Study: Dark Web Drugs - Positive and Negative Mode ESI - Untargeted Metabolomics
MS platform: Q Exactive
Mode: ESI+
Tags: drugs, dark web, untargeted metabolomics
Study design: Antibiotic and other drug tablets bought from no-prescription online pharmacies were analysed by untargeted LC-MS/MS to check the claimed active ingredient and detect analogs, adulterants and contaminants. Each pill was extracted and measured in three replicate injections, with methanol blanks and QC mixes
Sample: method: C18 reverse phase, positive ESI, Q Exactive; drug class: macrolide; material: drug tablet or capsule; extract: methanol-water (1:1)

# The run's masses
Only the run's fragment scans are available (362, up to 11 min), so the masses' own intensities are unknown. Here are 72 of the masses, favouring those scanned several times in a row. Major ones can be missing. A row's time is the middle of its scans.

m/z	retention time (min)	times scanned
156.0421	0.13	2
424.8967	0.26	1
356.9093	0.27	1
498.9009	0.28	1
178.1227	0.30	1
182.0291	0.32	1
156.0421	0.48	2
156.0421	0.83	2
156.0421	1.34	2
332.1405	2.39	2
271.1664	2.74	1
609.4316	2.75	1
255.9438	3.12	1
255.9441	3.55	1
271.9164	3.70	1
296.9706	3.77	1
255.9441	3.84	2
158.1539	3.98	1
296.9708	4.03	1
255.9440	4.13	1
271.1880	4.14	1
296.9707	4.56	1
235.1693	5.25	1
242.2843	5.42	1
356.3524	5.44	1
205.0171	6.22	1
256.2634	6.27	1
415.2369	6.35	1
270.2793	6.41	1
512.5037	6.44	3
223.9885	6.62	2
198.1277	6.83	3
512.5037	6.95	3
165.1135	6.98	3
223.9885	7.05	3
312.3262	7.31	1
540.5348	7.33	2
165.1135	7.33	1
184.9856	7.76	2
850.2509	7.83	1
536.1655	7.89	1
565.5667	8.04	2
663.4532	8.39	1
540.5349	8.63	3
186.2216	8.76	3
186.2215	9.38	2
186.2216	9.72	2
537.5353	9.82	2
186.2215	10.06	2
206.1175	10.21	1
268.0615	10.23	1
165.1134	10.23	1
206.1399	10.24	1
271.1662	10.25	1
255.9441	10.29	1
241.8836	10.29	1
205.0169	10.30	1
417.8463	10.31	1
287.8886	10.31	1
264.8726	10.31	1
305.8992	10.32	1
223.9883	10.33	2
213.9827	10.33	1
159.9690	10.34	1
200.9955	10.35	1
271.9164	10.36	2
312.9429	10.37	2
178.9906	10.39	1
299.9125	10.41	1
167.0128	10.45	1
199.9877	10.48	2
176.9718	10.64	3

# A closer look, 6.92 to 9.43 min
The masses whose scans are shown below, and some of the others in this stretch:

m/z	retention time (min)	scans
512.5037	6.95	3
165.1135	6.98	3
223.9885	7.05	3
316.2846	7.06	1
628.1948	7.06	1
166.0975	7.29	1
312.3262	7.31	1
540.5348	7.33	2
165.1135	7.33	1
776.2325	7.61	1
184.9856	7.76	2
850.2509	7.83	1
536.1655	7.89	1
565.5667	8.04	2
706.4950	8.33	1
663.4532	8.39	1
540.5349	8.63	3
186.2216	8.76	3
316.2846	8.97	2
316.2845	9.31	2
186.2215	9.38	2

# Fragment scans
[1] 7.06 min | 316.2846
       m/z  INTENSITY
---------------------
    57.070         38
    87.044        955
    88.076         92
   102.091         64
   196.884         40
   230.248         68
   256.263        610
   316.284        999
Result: Likely formula C18H37NO3 ([M+H]+, ion C18H38NO3+). (p = 0.81).
Assigned peaks: m/z 87.044 C4H7O2+; m/z 88.076 C4H10NO+; m/z 102.091 C5H12NO+; m/z 230.248 C14H32NO+ (C4H6O2 lost); m/z 256.263 C16H34NO+ (C2H4O2 lost); m/z 316.284 C18H38NO3+ precursor
Possible structures for C18H37NO3 [M+H]+ (probability): 2-[dodecyl(2-hydroxyethyl)amino]ethyl acetate, CCCCCCCCCCCCN(CCO)CCOC(C)=O: 52%; something else: 48%

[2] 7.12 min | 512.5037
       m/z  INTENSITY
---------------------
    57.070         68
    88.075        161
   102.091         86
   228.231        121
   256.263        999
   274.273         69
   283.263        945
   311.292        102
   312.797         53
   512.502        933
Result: Composition C32H66NO3+; not identified further. (p = 0.99).
Assigned peaks: m/z 57.070 C4H9+; m/z 88.075 C4H10NO+; m/z 102.091 C5H12NO+; m/z 228.231 C14H30NO+; m/z 256.263 C16H34NO+; m/z 274.273 C16H36NO2+; m/z 283.263 C18H35O2+; m/z 512.502 C32H66NO3+ precursor

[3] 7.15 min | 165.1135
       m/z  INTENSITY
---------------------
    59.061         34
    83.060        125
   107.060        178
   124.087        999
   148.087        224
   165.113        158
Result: Composition C8H13N4+; not identified further. (p = 1.00).
Assigned peaks: m/z 83.060 C4H7N2+ (C4H6N2 lost); m/z 107.060 C6H7N2+ (C2H6N2 lost); m/z 124.087 C6H10N3+ (C2H3N lost); m/z 148.087 C8H10N3+ (NH3 lost); m/z 165.113 C8H13N4+ precursor

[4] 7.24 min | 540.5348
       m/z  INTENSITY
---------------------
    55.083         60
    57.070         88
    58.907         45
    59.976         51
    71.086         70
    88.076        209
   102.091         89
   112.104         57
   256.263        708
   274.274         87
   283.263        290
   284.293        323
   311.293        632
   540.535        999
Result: Composition C34H70NO3+; not identified further. (p = 0.99).
Assigned peaks: m/z 57.070 C4H9+; m/z 71.086 C5H11+; m/z 88.076 C4H10NO+; m/z 102.091 C5H12NO+; m/z 256.263 C16H34NO+; m/z 274.274 C16H36NO2+; m/z 283.263 C18H35O2+; m/z 284.293 C18H38NO+; m/z 311.293 C20H39O2+; m/z 540.535 C34H70NO3+ precursor

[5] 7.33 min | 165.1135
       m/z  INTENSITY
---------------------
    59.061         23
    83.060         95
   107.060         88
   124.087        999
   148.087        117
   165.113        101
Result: Composition C8H13N4+; not identified further. (p = 1.00).
Assigned peaks: m/z 83.060 C4H7N2+ (C4H6N2 lost); m/z 107.060 C6H7N2+ (C2H6N2 lost); m/z 124.087 C6H10N3+ (C2H3N lost); m/z 148.087 C8H10N3+ (NH3 lost); m/z 165.113 C8H13N4+ precursor

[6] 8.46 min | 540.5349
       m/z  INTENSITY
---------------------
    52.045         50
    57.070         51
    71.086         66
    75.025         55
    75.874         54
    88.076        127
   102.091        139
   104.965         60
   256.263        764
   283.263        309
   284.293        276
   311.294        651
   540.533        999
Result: Composition C34H70NO3+; not identified further. (p = 0.99).
Assigned peaks: m/z 57.070 C4H9+; m/z 71.086 C5H11+; m/z 88.076 C4H10NO+; m/z 102.091 C5H12NO+; m/z 256.263 C16H34NO+; m/z 283.263 C18H35O2+; m/z 311.294 C20H39O2+; m/z 540.533 C34H70NO3+ precursor

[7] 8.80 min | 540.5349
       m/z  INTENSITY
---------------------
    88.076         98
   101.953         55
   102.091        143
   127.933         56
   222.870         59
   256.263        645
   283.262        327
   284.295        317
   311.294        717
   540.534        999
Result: Composition C34H70NO3+; not identified further. (p = 0.99).
Assigned peaks: m/z 88.076 C4H10NO+; m/z 102.091 C5H12NO+; m/z 256.263 C16H34NO+; m/z 283.262 C18H35O2+; m/z 284.295 C18H38NO+; m/z 311.294 C20H39O2+; m/z 540.534 C34H70NO3+ precursor

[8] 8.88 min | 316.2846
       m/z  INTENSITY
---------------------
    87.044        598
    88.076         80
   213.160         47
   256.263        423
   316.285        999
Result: Composition C18H38NO3+; not identified further. (p = 0.99).
Assigned peaks: m/z 87.044 C4H7O2+; m/z 88.076 C4H10NO+; m/z 256.263 C16H34NO+ (C2H4O2 lost); m/z 316.285 C18H38NO3+ precursor
Possible structures for C18H37NO3 [M+H]+ (probability): 2-[dodecyl(2-hydroxyethyl)amino]ethyl acetate, CCCCCCCCCCCCN(CCO)CCOC(C)=O: 29%; something else: 71%

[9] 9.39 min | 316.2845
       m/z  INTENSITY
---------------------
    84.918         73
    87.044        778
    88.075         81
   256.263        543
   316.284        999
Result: Composition C18H38NO3+; not identified further. (p = 0.99).
Assigned peaks: m/z 87.044 C4H7O2+; m/z 88.075 C4H10NO+; m/z 256.263 C16H34NO+ (C2H4O2 lost); m/z 316.284 C18H38NO3+ precursor

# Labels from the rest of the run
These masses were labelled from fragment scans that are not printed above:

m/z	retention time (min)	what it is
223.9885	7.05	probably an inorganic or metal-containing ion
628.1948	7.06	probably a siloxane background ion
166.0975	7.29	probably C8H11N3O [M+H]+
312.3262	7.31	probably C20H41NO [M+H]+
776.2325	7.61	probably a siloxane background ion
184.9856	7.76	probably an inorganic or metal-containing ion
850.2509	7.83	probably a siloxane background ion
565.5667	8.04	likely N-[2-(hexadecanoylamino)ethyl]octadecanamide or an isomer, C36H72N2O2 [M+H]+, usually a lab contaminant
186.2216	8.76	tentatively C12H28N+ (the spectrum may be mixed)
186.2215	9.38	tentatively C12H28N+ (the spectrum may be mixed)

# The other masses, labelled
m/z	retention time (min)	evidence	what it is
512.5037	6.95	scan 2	C32H66NO3+
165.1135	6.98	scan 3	C8H13N4+
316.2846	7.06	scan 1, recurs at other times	probably C18H37NO3 [M+H]+ (perhaps background, or a peak's tail)
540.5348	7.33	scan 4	C34H70NO3+
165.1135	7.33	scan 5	C8H13N4+
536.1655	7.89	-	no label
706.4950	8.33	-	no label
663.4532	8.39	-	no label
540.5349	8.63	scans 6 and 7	C34H70NO3+
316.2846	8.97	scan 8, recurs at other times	C18H38NO3+ (perhaps background, or a peak's tail)
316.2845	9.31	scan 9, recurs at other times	C18H38NO3+ (perhaps background, or a peak's tail)